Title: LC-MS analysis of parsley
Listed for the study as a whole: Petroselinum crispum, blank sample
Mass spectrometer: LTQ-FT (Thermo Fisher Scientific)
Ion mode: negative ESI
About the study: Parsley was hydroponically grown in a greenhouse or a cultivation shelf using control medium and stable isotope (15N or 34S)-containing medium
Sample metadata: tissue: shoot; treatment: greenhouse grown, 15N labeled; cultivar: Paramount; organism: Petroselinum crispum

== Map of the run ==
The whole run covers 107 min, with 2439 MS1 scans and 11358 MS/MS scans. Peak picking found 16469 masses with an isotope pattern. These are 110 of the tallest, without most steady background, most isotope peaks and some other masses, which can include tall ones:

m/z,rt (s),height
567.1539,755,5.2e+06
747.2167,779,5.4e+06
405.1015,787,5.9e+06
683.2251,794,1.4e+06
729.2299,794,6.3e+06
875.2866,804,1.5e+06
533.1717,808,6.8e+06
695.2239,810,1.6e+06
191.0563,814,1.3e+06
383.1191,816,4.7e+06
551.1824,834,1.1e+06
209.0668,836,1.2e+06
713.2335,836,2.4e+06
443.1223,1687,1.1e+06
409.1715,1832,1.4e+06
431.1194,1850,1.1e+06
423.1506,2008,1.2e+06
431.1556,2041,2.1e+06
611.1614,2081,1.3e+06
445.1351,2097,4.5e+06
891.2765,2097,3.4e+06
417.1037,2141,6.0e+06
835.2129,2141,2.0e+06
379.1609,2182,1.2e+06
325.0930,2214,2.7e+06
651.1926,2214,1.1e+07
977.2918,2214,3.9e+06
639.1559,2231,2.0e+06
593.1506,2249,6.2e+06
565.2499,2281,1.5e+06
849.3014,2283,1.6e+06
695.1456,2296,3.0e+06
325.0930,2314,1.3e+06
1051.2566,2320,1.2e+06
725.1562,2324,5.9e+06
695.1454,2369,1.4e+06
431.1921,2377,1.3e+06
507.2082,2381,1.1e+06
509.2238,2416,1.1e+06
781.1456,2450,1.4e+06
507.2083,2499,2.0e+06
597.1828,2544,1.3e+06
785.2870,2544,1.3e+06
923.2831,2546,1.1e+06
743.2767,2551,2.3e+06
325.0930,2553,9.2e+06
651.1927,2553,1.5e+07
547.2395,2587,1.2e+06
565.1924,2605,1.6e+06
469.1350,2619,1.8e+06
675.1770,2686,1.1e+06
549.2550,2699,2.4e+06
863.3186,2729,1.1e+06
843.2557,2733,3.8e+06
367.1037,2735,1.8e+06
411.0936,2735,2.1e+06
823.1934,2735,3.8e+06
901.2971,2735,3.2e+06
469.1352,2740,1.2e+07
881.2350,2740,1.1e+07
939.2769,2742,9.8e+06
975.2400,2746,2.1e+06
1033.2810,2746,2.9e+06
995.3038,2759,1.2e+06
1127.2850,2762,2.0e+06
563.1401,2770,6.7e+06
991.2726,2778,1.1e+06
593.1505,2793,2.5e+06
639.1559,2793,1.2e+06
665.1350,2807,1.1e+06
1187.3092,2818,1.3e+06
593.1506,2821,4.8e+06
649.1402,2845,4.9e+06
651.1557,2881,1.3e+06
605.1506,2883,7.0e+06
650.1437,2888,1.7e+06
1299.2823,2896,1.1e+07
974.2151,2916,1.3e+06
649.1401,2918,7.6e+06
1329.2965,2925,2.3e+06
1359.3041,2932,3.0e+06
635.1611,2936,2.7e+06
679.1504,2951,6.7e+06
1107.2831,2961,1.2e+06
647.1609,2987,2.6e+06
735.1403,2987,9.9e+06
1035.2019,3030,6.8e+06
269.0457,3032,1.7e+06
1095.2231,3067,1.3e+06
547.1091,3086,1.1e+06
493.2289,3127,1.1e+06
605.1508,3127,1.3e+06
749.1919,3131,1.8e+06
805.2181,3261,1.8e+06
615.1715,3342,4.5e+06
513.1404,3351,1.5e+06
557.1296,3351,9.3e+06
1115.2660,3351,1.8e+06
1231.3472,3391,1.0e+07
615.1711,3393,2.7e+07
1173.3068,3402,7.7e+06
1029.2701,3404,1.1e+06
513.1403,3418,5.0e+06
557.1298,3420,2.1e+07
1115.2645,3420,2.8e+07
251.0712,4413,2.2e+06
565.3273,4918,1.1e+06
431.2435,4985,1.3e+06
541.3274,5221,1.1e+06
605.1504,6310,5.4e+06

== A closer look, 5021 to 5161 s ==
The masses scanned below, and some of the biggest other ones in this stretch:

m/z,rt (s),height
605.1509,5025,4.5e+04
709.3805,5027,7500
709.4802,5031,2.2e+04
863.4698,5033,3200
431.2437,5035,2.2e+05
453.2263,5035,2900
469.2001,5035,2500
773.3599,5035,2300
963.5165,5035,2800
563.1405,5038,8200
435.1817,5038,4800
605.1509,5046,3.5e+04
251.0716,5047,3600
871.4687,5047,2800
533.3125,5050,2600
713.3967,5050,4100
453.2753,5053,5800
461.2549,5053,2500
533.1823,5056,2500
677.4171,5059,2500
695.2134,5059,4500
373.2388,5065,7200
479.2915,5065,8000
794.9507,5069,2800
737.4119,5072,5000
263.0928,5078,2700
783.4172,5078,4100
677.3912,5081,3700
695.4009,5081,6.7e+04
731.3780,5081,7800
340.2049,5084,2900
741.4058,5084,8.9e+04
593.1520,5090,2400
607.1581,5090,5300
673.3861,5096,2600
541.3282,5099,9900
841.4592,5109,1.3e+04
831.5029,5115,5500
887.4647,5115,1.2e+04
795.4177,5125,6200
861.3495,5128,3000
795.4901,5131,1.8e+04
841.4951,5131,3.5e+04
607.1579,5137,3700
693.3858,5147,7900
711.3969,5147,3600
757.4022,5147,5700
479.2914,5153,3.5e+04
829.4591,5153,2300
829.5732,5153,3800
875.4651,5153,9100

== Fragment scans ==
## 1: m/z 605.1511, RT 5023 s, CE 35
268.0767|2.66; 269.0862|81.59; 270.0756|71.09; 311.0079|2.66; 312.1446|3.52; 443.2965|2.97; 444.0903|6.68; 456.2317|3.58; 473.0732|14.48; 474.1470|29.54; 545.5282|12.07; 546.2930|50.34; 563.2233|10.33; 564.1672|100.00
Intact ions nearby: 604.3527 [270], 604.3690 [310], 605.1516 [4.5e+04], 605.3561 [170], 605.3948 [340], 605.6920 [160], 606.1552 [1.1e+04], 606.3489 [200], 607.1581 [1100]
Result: Ion formula probably C28H29O15-. This scan alone may not settle the call. Much of the strong signal is not assigned to this ion.

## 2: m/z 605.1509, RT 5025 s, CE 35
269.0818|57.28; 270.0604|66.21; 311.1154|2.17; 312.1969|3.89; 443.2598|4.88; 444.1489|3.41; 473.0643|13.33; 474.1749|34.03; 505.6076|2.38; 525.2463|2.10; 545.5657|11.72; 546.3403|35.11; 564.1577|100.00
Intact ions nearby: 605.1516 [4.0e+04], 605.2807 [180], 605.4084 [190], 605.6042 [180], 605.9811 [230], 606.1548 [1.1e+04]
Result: Ion formula probably C28H29O15-. Much of the strong signal is not assigned to this ion.

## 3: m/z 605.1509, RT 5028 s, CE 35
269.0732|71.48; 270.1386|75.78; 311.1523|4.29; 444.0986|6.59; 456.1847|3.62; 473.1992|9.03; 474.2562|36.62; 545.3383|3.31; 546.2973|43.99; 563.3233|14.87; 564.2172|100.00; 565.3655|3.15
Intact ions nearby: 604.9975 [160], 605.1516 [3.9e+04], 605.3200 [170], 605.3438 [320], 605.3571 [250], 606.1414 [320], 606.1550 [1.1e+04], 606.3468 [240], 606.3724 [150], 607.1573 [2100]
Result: Ion formula probably C28H29O15-. This scan alone may not settle the call. Much of the strong signal is not assigned to this ion.

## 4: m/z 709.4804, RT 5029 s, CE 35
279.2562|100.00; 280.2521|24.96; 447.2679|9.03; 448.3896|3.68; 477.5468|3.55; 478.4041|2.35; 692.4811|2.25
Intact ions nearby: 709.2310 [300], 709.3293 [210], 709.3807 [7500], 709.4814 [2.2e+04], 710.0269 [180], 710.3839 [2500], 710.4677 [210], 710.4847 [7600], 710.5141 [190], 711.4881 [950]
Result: Ion formula probably C40H70O8P-. This scan alone may not settle the call. Much of the strong signal is not assigned to this ion.

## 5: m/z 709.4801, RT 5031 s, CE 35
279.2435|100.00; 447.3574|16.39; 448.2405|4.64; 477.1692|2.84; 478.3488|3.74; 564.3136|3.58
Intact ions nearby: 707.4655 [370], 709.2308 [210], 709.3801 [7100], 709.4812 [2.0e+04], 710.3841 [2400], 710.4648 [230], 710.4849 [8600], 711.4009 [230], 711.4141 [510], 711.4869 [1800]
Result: Ion formula probably C40H70O8P-. This scan alone may not settle the call.

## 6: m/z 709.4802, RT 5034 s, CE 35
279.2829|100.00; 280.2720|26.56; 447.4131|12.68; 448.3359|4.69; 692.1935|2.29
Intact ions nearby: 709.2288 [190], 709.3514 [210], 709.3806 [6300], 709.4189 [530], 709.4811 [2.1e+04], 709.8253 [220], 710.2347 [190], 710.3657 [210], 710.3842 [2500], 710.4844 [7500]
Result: Ion formula probably C40H70O8P-. This scan alone may not settle the call. Much of the strong signal is not assigned to this ion.

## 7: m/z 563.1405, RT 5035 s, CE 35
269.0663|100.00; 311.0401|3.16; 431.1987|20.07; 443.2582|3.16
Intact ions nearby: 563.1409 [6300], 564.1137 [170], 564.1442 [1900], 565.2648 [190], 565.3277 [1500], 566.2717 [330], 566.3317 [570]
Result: The ion is C26H27O14-. Estimated probability 0.95.
Fragment ions: 269.0663 C12H13O7-
Chance of each structure for C26H28O14 [M-H]-: Schaftoside, O=c1cc(-c2ccc(O)cc2)oc2c(C3OCC(O)C(O)C3O)c(O)c(C3OC(CO)C(O)C(O)C3O)c(O)c12, p=0.26; Apiin, O=c1cc(-c2ccc(O)cc2)oc2cc(OC3OC(CO)C(O)C(O)C3OC3OCC(O)(CO)C3O)cc(O)c12, p=0.05; something else, p=0.69

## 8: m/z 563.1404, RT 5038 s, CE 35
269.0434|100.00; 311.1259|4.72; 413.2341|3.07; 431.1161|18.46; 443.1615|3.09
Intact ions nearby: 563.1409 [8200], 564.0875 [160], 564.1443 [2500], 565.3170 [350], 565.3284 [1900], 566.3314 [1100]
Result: The ion is C26H27O14-. This scan alone may not settle the call.

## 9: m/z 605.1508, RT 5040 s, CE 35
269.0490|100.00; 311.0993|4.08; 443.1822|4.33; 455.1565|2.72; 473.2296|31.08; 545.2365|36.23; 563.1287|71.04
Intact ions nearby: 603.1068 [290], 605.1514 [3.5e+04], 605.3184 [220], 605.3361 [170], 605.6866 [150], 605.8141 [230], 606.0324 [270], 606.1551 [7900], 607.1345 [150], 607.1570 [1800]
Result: Ion formula probably C28H29O15-. This scan alone may not settle the call. Much of the strong signal is not assigned to this ion.

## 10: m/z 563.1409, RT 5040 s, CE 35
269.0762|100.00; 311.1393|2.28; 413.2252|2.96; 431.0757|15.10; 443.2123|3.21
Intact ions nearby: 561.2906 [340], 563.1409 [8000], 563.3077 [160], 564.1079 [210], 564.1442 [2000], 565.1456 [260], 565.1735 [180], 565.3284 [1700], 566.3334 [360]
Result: The ion is C26H27O14-. This scan alone may not settle the call. Much of the strong signal is not assigned to this ion.

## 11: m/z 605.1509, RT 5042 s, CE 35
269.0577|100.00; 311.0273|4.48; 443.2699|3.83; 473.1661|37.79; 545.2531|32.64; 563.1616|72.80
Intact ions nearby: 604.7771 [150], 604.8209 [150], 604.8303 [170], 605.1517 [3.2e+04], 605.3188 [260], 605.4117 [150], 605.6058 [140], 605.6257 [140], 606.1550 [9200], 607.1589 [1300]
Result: Ion formula probably C28H29O15-. This scan alone may not settle the call. Much of the strong signal is not assigned to this ion.

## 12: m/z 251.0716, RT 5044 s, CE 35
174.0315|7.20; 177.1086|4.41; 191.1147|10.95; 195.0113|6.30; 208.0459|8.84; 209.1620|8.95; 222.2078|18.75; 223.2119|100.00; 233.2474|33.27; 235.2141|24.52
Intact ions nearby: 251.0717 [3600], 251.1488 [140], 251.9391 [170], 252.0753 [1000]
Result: Ion formula probably C16H11O3-.

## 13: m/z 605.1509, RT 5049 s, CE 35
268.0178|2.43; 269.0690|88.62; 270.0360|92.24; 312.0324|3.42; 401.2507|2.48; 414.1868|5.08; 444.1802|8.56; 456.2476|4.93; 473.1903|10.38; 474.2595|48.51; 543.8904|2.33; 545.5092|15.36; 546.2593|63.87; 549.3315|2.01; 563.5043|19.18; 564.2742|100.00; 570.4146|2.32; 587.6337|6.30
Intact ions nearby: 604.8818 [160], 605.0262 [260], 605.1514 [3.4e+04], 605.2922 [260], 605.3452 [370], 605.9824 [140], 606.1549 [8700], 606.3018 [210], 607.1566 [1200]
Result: Ion formula probably C28H29O15-. This scan alone may not settle the call. Much of the strong signal is not assigned to this ion.

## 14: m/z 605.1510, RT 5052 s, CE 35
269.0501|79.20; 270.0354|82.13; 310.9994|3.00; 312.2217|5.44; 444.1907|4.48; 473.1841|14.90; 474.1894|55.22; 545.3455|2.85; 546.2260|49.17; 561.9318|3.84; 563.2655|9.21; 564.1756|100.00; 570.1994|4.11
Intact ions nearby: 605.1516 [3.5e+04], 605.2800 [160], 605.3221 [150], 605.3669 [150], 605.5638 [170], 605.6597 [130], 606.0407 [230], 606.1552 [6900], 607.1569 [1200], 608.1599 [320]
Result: Ion formula probably C28H29O15-. This scan alone may not settle the call. Much of the strong signal is not assigned to this ion.

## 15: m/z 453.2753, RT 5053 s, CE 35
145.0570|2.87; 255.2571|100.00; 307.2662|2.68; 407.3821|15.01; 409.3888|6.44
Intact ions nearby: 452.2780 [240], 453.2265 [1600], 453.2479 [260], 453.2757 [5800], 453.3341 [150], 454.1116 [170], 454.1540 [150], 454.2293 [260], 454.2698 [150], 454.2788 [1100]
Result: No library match. Candidate ion formulas, none certain: C27H37N2O4-, score 0.14.

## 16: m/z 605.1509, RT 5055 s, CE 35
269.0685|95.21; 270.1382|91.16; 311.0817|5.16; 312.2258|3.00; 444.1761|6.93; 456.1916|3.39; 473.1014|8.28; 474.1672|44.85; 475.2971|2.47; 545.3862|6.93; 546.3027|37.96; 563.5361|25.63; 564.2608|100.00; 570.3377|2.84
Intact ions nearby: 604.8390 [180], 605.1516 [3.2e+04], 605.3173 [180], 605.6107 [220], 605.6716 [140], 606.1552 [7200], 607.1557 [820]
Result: Ion formula probably C28H29O15-. This scan alone may not settle the call. Much of the strong signal is not assigned to this ion.

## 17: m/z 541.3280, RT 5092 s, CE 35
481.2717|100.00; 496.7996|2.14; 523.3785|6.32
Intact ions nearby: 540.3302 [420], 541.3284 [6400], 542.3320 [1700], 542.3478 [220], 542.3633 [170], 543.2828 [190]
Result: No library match. Candidate ion formulas, none certain: C31H45N2O6-, score 0.47.

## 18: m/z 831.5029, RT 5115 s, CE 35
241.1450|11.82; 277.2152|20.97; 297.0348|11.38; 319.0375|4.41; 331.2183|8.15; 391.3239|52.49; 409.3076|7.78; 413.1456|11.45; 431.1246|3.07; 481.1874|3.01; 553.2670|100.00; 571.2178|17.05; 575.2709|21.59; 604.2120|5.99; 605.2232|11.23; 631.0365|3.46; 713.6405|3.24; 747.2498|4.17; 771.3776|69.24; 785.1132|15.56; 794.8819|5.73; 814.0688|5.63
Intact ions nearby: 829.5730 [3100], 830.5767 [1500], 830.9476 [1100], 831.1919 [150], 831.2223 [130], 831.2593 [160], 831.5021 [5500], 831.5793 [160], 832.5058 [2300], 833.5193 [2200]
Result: Ion formula probably C43H76O13P-.

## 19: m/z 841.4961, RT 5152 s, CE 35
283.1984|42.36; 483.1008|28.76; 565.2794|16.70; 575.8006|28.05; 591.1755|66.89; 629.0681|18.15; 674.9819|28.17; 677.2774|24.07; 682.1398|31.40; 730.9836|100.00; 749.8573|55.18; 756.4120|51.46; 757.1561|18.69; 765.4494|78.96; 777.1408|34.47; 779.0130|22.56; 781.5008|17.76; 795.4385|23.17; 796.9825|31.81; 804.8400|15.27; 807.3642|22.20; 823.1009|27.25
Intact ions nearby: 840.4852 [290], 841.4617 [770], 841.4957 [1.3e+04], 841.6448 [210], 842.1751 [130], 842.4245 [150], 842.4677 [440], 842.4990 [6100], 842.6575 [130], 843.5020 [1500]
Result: Ion formula probably C44H73O15-. Another ion of the same compound would help confirm this. Much of the strong signal is not assigned to this ion.

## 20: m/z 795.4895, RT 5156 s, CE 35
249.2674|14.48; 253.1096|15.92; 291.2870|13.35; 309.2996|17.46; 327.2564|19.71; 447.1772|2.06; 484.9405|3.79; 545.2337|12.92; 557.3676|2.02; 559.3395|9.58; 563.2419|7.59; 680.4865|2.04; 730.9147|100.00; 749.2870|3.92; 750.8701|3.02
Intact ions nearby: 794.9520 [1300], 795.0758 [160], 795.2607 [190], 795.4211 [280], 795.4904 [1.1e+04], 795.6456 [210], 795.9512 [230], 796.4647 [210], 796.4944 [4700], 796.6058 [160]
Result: Ion formula probably C43H71O13-. This scan alone may not settle the call. Much of the strong signal is not assigned to this ion.

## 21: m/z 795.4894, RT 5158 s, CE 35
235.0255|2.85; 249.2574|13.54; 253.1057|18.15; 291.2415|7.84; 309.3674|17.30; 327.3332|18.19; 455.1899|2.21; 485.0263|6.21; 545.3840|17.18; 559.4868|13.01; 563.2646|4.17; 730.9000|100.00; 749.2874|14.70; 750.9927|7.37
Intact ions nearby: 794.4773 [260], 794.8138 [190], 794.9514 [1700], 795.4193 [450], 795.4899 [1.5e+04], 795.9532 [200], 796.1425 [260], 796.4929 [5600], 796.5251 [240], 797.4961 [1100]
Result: Ion formula probably C43H71O13-. This scan alone may not settle the call. Much of the strong signal is not assigned to this ion.

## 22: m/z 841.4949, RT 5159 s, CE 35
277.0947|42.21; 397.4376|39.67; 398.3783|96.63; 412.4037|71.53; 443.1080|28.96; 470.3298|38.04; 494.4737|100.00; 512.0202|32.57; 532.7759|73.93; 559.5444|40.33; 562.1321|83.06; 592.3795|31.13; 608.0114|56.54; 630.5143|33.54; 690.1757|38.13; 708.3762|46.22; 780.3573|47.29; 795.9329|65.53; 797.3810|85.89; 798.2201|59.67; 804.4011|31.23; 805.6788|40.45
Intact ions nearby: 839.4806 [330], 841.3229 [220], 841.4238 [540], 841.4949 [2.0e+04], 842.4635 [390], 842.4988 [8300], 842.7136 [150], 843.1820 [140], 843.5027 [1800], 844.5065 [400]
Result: Ion formula probably C44H73O15-. Much of the strong signal is not assigned to this ion.

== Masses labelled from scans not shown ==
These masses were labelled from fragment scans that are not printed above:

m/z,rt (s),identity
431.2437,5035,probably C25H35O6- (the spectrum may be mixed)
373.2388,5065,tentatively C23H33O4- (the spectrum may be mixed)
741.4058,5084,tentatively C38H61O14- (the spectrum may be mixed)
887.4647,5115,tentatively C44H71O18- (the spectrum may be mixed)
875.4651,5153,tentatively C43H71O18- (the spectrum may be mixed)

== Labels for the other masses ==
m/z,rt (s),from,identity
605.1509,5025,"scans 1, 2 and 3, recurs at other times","tentatively C28H29O15- (the spectrum may be mixed) (perhaps background, or a peak's tail)"
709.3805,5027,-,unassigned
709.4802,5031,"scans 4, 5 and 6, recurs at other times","tentatively C40H70O8P- (the spectrum may be mixed) (perhaps background, or a peak's tail)"
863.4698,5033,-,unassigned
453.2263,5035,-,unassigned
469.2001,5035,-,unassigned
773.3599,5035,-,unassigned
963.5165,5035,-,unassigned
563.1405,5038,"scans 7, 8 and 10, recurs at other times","C26H27O14- (perhaps background, or a peak's tail)"
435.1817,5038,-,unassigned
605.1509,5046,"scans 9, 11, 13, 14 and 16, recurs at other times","tentatively C28H29O15- (the spectrum may be mixed) (perhaps background, or a peak's tail)"
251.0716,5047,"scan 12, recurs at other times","tentatively C16H11O3- (perhaps background, or a peak's tail)"
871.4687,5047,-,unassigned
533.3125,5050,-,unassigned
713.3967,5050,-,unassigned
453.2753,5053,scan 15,unassigned
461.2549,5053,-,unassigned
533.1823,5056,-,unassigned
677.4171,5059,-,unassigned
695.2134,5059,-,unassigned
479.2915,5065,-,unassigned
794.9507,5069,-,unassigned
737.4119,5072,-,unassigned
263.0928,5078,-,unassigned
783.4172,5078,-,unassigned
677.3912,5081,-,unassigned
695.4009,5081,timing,probably [M-H]- of the molecule that gives 741.4058 (tentatively C37H60O12)
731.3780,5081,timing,probably [M+Cl]- of the molecule that gives 741.4058 (tentatively C37H60O12)
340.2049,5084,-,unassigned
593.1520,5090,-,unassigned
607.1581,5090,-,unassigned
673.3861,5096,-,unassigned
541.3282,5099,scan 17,unassigned
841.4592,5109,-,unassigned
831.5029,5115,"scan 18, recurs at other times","tentatively C43H76O13P- (perhaps background, or a peak's tail)"
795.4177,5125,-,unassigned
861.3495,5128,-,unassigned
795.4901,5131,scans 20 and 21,tentatively C43H71O13- (the spectrum may be mixed)
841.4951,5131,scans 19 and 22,tentatively C44H73O15- (the spectrum may be mixed)
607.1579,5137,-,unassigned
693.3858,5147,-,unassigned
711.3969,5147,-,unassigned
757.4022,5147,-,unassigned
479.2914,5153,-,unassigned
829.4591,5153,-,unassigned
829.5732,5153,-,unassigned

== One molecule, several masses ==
- At 5084 s, 3 masses probably come from one molecule, C37H60O12: 741.4058 [M+HCOO]-, 695.4009 [M-H]- and 731.3780 [M+Cl]-.